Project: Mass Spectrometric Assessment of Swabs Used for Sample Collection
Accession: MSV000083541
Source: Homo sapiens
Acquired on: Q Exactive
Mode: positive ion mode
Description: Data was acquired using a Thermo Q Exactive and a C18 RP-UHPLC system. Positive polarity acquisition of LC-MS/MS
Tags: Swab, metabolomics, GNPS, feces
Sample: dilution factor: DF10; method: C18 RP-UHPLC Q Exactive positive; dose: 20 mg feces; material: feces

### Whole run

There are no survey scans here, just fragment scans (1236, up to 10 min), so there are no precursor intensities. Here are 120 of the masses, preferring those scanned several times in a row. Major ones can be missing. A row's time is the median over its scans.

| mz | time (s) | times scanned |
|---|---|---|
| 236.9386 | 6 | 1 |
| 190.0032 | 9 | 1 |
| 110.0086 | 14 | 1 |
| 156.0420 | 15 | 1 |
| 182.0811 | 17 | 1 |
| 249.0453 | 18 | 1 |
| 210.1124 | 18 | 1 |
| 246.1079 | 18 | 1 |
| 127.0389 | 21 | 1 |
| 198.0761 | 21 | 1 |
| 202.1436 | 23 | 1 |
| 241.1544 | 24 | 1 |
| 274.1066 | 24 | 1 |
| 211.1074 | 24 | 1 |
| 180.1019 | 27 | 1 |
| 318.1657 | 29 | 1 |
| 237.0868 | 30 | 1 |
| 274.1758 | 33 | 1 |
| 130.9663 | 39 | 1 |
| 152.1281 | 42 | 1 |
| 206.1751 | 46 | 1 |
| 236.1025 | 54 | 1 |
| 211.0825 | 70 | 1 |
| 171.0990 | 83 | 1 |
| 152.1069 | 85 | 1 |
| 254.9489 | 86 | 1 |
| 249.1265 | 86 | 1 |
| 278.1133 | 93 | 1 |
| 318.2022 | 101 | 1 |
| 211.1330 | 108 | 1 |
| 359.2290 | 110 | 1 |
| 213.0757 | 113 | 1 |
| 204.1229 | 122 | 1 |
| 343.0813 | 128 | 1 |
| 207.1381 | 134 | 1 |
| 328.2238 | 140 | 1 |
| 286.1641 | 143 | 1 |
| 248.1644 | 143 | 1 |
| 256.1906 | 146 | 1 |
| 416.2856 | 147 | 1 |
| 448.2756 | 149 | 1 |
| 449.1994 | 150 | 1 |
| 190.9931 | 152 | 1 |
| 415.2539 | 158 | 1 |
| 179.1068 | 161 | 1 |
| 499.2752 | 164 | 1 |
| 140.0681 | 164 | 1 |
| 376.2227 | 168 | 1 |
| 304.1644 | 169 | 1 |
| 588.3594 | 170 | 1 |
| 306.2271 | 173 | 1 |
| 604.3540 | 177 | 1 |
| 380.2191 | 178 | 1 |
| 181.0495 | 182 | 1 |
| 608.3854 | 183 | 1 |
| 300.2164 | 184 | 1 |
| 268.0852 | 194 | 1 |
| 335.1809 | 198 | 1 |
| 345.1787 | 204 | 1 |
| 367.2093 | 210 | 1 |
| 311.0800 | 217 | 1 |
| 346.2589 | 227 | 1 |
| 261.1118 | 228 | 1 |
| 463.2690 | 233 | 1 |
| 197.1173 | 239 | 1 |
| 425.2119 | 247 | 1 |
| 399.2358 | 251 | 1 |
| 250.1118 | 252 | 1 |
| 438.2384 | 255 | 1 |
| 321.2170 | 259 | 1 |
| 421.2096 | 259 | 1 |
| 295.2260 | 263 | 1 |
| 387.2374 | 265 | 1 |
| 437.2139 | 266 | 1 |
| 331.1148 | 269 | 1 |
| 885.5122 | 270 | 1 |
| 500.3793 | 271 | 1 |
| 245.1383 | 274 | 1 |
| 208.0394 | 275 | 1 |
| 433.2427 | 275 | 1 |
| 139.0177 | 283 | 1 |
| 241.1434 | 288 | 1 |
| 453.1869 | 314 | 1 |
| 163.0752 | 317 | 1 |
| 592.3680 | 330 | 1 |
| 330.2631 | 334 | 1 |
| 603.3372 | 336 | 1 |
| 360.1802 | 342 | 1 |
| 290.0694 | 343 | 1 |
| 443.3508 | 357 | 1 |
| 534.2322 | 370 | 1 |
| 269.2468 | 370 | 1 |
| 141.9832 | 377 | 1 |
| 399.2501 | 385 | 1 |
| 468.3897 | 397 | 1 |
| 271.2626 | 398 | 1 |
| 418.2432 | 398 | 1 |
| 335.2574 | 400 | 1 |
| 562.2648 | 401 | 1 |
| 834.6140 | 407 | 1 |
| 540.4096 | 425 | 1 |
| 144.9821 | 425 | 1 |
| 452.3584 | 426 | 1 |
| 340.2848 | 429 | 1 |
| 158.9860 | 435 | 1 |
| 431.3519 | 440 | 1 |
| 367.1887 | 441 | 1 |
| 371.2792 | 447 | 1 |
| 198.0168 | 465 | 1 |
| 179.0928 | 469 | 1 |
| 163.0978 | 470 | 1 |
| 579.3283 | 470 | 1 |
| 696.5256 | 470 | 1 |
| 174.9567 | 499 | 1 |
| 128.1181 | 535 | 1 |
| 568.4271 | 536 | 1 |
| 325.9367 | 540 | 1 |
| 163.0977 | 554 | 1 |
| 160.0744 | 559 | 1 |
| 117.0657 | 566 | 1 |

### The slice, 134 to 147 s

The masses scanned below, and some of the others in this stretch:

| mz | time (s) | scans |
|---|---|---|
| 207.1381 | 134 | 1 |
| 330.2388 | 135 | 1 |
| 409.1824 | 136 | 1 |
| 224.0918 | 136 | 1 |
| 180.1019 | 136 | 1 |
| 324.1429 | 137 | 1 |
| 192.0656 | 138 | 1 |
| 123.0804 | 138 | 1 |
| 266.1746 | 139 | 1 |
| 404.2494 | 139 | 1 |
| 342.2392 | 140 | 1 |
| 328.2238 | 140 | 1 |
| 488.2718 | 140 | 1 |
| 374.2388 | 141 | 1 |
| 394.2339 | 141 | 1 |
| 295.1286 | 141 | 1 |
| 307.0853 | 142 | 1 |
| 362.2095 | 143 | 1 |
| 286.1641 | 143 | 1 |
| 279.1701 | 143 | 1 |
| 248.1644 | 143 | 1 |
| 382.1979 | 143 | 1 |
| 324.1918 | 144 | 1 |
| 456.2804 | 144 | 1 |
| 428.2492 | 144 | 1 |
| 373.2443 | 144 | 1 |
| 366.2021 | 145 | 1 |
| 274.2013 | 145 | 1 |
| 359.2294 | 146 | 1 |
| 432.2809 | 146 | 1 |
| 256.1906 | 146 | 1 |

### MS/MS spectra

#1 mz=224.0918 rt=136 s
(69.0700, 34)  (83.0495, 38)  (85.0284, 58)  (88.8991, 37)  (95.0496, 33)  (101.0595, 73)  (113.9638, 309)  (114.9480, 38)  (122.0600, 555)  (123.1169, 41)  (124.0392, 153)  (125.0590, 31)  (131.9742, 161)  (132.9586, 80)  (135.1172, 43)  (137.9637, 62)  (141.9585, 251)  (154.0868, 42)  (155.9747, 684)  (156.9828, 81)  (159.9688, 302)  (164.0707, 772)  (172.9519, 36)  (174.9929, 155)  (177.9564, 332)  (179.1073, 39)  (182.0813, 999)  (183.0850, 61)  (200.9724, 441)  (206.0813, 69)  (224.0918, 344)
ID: Composition C11H14NO4+; not identified further. This scan alone may not settle the call.

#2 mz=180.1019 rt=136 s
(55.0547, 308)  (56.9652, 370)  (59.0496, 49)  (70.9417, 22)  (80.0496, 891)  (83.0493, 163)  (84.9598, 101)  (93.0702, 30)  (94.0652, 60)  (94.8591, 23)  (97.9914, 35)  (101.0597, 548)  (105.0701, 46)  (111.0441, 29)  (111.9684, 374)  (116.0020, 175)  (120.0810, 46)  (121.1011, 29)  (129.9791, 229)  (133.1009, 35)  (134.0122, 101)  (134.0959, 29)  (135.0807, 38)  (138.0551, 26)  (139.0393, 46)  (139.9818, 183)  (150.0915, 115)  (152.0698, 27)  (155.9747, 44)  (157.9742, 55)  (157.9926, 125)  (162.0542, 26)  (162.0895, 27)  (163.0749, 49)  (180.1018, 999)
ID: Tentative composition C10H14NO2+.
Possible structures for C10H14NO2 [M]+ (probability): carboxybutylpyridinium, O=C(O)CCCC[n+]1ccccc1 0.24; other 0.76
Peaks: 55.0547 C4H7+; 59.0496 C3H7O+; 80.0496 C5H6N+; 83.0493 C5H7O+ loss of C5H7NO; 94.0652 C6H8N+ loss of C4H6O2; 101.0597 C5H9O2+ loss of C5H5N; 105.0701 C8H9+ loss of C2H5NO2; 120.0810 C8H10N+ loss of C2H4O2; 135.0807 C9H11O+ loss of CH3NO; 150.0915 C9H12NO+ loss of CH2O; 163.0749 C10H11O2+ loss of NH3; 180.1018 C10H14NO2+ (precursor)

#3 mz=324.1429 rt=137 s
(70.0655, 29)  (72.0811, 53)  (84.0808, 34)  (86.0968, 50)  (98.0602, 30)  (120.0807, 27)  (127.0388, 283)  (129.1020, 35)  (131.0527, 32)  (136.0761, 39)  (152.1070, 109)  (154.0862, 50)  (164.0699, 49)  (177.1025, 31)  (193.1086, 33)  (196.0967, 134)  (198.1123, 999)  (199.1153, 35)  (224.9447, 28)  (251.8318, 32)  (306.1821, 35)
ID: Ion C16H22NO6+, likely [M+H]+ of C16H21NO6; structure open.
Peaks: 72.0811 C4H10N+; 86.0968 C5H12N+; 127.0388 C6H7O3+; 152.1070 C9H14NO+; 154.0862 C8H12NO2+; 164.0699 C9H10NO2+; 196.0967 C10H14NO3+; 198.1123 C10H16NO3+

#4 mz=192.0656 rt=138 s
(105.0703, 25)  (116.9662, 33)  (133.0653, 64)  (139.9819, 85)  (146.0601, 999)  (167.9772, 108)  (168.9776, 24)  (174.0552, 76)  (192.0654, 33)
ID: Neutral losses: CH2O2 to 146.0601. Formula candidates: C10H10NO3+ 0.96. The first would be C10H9NO3 as [M+H]+. Under C10H10NO3+: assigned ions: 174.0552 C10H8NO2+, 146.0601 C9H8NO+, 133.0653 C9H9O+. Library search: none.

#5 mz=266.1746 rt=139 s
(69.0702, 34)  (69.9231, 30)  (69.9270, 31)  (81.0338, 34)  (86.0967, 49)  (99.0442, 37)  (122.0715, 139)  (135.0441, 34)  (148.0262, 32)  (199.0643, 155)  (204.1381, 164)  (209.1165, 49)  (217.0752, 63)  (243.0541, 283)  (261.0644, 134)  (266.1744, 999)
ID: Tentative composition C15H24NO3+.

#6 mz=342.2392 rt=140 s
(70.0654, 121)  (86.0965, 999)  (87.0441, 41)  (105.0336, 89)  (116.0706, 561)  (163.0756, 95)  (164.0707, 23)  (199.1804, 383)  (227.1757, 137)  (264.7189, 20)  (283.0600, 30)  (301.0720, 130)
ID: [M+H]+ of C17H31N3O4; a weak lead is Ile-Ile-Pro, CCC(C)C(N)C(=O)NC(C(=O)N1CCCC1C(=O)O)C(C)CC or something close to it. Likely class: Carboxylic acids and derivatives.
Possible structures for C17H31N3O4 [M+H]+ (probability): Ile-Ile-Pro, CCC(C)C(N)C(=O)NC(C(=O)N1CCCC1C(=O)O)C(C)CC 0.25; Ile-Leu-Pro, CCC(C)C(N)C(=O)NC(CC(C)C)C(=O)N1CCCC1C(=O)O 0.08; Leu-Ile-Pro, CCC(C)C(NC(=O)C(N)CC(C)C)C(=O)N1CCCC1C(=O)O 0.05; Leu-Leu-Pro, CC(C)CC(N)C(=O)NC(CC(C)C)C(=O)N1CCCC1C(=O)O 0.05; other 0.57
Peaks: 70.0654 C4H8N+; 86.0965 C5H12N+; 87.0441 C4H7O2+; 105.0336 C7H5O+; 116.0706 C5H10NO2+; 163.0756 C10H11O2+; 199.1804 C11H23N2O+; 227.1757 C12H23N2O2+

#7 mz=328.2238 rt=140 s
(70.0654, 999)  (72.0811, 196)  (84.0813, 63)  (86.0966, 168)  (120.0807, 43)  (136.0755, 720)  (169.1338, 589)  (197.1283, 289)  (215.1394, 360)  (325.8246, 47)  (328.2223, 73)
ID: Ion C16H30N3O4+, likely [M+H]+ of C16H29N3O4; structure open.
Possible structures for C16H29N3O4 [M+H]+ (probability): Pro-Val-Ile, CCC(C)C(NC(=O)C(NC(=O)C1CCCN1)C(C)C)C(=O)O 0.08; Diprotin B, CC(C)CC(NC(=O)C1CCCN1C(=O)C(N)C(C)C)C(=O)O 0.05; other 0.87
Peaks: 70.0654 C4H8N+; 72.0811 C4H10N+; 84.0813 C5H10N+; 86.0966 C5H12N+; 120.0807 C8H10N+; 136.0755 C8H10NO+; 169.1338 C9H17N2O+; 197.1283 C10H17N2O2+; 215.1394 C10H19N2O3+; 328.2223 C16H30N3O4+ (precursor)

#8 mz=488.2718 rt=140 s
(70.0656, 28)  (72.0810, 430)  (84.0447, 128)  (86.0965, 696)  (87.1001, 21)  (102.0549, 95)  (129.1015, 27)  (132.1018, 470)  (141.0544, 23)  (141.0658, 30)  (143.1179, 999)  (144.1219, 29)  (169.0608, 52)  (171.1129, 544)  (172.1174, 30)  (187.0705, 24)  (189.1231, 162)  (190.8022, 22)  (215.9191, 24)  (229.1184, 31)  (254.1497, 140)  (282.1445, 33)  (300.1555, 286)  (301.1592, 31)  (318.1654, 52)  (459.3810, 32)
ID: Ion C21H38N5O8+, likely [M+H]+ of C21H37N5O8; structure open.
Peaks: 72.0810 C4H10N+; 84.0447 C4H6NO+; 86.0965 C5H12N+; 102.0549 C4H8NO2+; 132.1018 C6H14NO2+; 143.1179 C7H15N2O+; 169.0608 C7H9N2O3+; 171.1129 C8H15N2O2+; 189.1231 C8H17N2O3+; 254.1497 C12H20N3O3+; 300.1555 C13H22N3O5+; 318.1654 C13H24N3O6+

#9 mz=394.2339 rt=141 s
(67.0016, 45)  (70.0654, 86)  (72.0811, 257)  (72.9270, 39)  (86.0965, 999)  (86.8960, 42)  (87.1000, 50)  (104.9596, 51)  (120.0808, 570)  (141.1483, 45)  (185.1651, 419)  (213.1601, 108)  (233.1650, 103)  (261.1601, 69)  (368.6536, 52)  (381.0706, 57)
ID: Ion C20H32N3O5+, likely [M+H]+ of C20H31N3O5; structure open. Likely class: Polypeptides. This scan alone may not settle the call.
Possible structures for C20H31N3O5 [M+H]+ (probability): Ile-Val-Tyr, CCC(C)C(N)C(=O)NC(C(=O)NC(Cc1ccc(O)cc1)C(=O)O)C(C)C 0.06; Val-Ile-Tyr, CCC(C)C(NC(=O)C(N)C(C)C)C(=O)NC(Cc1ccc(O)cc1)C(=O)O 0.04; other 0.90
Peaks: 70.0654 C4H8N+; 72.0811 C4H10N+; 86.0965 C5H12N+; 120.0808 C8H10N+; 185.1651 C10H21N2O+; 213.1601 C11H21N2O2+; 233.1650 C14H21N2O+; 261.1601 C15H21N2O2+

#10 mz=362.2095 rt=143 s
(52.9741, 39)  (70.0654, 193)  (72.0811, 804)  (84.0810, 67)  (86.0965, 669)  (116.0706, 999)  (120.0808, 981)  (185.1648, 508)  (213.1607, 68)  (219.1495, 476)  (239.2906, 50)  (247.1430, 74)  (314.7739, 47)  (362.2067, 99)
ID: Ion C19H28N3O4+, likely [M+H]+ of C19H27N3O4; structure open. Likely class: Carboxylic acids and derivatives.
Possible structures for C19H27N3O4 [M+H]+ (probability): Val-Phe-Pro, CC(C)C(N)C(=O)NC(Cc1ccccc1)C(=O)N1CCCC1C(=O)O 0.43; other 0.57
Peaks: 70.0654 C4H8N+; 72.0811 C4H10N+; 84.0810 C5H10N+; 86.0965 C5H12N+; 116.0706 C5H10NO2+; 120.0808 C8H10N+; 185.1648 C10H21N2O+; 213.1607 C11H21N2O2+; 219.1495 C13H19N2O+; 247.1430 C14H19N2O2+; 362.2067 C19H28N3O4+ (precursor)

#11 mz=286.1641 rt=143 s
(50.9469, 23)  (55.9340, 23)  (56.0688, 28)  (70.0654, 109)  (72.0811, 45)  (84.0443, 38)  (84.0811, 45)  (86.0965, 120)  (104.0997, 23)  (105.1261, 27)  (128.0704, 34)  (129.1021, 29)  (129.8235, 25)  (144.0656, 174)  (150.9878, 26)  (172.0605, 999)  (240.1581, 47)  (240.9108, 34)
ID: Ion C14H24NO5+, likely [M+H]+ of C14H23NO5; structure open. Likely class: Carboxylic acids and derivatives. This scan alone may not settle the call.
Peaks: 70.0654 C4H8N+; 72.0811 C4H10N+; 84.0811 C5H10N+; 86.0965 C5H12N+; 144.0656 C6H10NO3+; 172.0605 C7H10NO4+; 240.1581 C13H22NO3+ loss of CH2O2

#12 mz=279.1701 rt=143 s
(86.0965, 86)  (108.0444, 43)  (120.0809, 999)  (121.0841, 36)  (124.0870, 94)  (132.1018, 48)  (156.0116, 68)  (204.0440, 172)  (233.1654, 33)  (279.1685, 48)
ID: Ion C15H23N2O3+, likely [M+H]+ of C15H22N2O3; structure open. Likely class: Carboxylic acids and derivatives.
Possible structures for C15H22N2O3 [M+H]+ (probability): H-Phe-Leu-OH, CC(C)CC(NC(=O)C(N)Cc1ccccc1)C(=O)O 0.06; Phenylalanylisoleucine, CCC(C)C(NC(=O)C(N)Cc1ccccc1)C(=O)O 0.04; other 0.90
Peaks: 86.0965 C5H12N+; 108.0444 C6H6NO+; 120.0809 C8H10N+; 132.1018 C6H14NO2+; 279.1685 C15H23N2O3+ (precursor)

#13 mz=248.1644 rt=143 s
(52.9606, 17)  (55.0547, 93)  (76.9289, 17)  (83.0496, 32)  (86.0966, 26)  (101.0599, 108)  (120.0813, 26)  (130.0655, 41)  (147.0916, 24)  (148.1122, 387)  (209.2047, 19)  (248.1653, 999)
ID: Composition C15H22NO2+; not identified further.
Peaks: 55.0547 C4H7+; 83.0496 C5H7O+; 86.0966 C5H12N+; 101.0599 C5H9O2+; 120.0813 C8H10N+; 130.0655 C9H8N+; 148.1122 C10H14N+; 248.1653 C15H22NO2+ (precursor)

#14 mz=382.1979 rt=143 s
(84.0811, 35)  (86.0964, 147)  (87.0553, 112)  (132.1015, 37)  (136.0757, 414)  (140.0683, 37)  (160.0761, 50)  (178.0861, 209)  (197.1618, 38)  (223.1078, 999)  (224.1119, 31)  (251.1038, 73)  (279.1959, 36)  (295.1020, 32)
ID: [M+H]+ of C18H27N3O6; a weak lead is Ser-Tyr-Ile, CCC(C)C(NC(=O)C(Cc1ccc(O)cc1)NC(=O)C(N)CO)C(=O)O or something close to it. Likely class: Polypeptides.
Possible structures for C18H27N3O6 [M+H]+ (probability): Ser-Tyr-Ile, CCC(C)C(NC(=O)C(Cc1ccc(O)cc1)NC(=O)C(N)CO)C(=O)O 0.18; Ser-Tyr-Leu, CC(C)CC(NC(=O)C(Cc1ccc(O)cc1)NC(=O)C(N)CO)C(=O)O 0.13; other 0.69
Peaks: 86.0964 C5H12N+; 87.0553 C3H7N2O+; 136.0757 C8H10NO+; 160.0761 C10H10NO+; 178.0861 C10H12NO2+; 223.1078 C11H15N2O3+; 251.1038 C12H15N2O4+

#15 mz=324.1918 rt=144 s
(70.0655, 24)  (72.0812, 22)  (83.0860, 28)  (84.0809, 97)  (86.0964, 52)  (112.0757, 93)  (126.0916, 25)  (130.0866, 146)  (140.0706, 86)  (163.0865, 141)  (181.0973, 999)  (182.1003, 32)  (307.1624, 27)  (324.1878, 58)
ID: Ion C16H26N3O4+; neutral C16H25N3O4, RDBE 6; structure open.
Peaks: 84.0809 C5H10N+; 86.0964 C5H12N+; 112.0757 C6H10NO+; 130.0866 C6H12NO2+; 140.0706 C7H10NO2+; 163.0865 C9H11N2O+; 181.0973 C9H13N2O2+

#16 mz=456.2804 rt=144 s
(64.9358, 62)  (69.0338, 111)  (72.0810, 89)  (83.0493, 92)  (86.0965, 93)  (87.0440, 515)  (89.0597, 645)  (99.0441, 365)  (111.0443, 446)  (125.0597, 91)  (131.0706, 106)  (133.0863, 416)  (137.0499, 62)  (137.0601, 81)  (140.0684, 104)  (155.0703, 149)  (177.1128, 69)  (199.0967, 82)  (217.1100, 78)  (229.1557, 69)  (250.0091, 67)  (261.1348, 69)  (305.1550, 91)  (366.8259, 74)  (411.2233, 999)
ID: Neutral losses: C2H7N to 411.2233. By mass alone: 133.0863 C6H13O3+, 131.0706 C6H11O3+, 111.0443 C6H7O2+, 89.0597 C4H9O2+, 87.0440 C4H7O2+, 86.0965 C5H12N+, 83.0493 C5H7O+, 72.0810 C4H10N+, 69.0338 C4H5O+. Possible markers: 133.0863 (polyethylene glycol unit), 89.0597 (polyethylene glycol unit). No confident formula. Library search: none.

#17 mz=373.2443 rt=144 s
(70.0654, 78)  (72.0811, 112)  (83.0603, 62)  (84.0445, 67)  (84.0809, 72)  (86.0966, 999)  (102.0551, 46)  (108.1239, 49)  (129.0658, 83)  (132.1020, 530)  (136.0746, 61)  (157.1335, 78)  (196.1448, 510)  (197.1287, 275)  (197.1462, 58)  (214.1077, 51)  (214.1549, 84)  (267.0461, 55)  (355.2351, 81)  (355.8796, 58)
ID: Ion C17H33N4O5+, likely [M+H]+ of C17H32N4O5; structure open.
Possible structures for C17H32N4O5 [M+H]+ (probability): Gln-Ile-Leu, CCC(C)C(NC(=O)C(N)CCC(N)=O)C(=O)NC(CC(C)C)C(=O)O 0.08; Gln-Leu-Ile, CCC(C)C(NC(=O)C(CC(C)C)NC(=O)C(N)CCC(N)=O)C(=O)O 0.05; Gln-Leu-Leu, CC(C)CC(NC(=O)C(CC(C)C)NC(=O)C(N)CCC(N)=O)C(=O)O 0.05; other 0.82
Peaks: 70.0654 C4H8N+; 72.0811 C4H10N+; 83.0603 C4H7N2+; 84.0445 C4H6NO+; 84.0809 C5H10N+; 86.0966 C5H12N+; 102.0551 C4H8NO2+; 129.0658 C5H9N2O2+; 132.1020 C6H14NO2+; 157.1335 C8H17N2O+; 196.1448 C10H18N3O+; 197.1287 C10H17N2O2+; 214.1077 C10H16NO4+; 214.1549 C10H20N3O2+; 355.2351 C17H31N4O4+ loss of H2O

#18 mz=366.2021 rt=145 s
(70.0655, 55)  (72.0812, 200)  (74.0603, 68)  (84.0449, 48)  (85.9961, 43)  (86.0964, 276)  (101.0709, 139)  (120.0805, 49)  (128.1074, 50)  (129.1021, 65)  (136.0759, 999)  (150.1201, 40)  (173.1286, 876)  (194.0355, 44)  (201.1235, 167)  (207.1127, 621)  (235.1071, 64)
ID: [M+H]+ of C18H27N3O5; a weak lead is Thr-Val-Phe, CC(C)C(NC(=O)C(N)C(C)O)C(=O)NC(Cc1ccccc1)C(=O)O or something close to it. Likely class: Polypeptides.
Peaks: 70.0655 C4H8N+; 72.0812 C4H10N+; 74.0603 C3H8NO+; 84.0449 C4H6NO+; 86.0964 C5H12N+; 101.0709 C4H9N2O+; 120.0805 C8H10N+; 128.1074 C7H14NO+; 129.1021 C6H13N2O+; 136.0759 C8H10NO+; 173.1286 C8H17N2O2+; 201.1235 C9H17N2O3+; 207.1127 C11H15N2O2+; 235.1071 C12H15N2O3+

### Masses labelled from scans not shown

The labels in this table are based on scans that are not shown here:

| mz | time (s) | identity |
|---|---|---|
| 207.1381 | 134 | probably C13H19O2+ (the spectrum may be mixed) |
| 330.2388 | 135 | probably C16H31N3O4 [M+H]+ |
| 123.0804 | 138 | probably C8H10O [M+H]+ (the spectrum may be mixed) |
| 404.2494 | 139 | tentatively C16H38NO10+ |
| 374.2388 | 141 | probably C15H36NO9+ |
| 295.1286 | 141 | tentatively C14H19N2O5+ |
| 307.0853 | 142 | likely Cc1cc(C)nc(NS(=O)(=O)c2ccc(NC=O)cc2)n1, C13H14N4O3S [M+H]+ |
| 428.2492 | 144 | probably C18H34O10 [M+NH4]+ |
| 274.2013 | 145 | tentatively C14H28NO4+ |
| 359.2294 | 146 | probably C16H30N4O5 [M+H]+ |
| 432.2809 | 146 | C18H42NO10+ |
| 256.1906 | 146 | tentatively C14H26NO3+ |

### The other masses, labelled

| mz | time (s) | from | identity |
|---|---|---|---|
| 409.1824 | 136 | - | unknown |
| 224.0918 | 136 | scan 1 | probably C11H14NO4+ |
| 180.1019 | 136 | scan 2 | tentatively C10H14NO2+ |
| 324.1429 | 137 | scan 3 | probably C16H21NO6 [M+H]+ |
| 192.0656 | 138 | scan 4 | unknown |
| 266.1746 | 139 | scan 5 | tentatively C15H24NO3+ |
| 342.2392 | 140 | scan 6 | tentatively Ile-Ile-Pro or an isomer, C17H31N3O4 [M+H]+ |
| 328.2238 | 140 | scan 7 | probably C16H29N3O4 [M+H]+ |
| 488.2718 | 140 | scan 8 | probably C21H37N5O8 [M+H]+ |
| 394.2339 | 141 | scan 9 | probably C20H31N3O5 [M+H]+ |
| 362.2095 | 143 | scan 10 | probably C19H27N3O4 [M+H]+ |
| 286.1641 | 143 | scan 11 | probably C14H23NO5 [M+H]+ |
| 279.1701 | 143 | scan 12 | probably C15H22N2O3 [M+H]+ |
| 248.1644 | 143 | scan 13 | C15H22NO2+ |
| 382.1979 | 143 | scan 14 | tentatively Ser-Tyr-Ile or an isomer, C18H27N3O6 [M+H]+ |
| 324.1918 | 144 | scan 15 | C16H26N3O4+ |
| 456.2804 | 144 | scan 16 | unknown |
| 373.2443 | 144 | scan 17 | probably C17H32N4O5 [M+H]+ |
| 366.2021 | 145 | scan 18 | tentatively Thr-Val-Phe or an isomer, C18H27N3O5 [M+H]+ |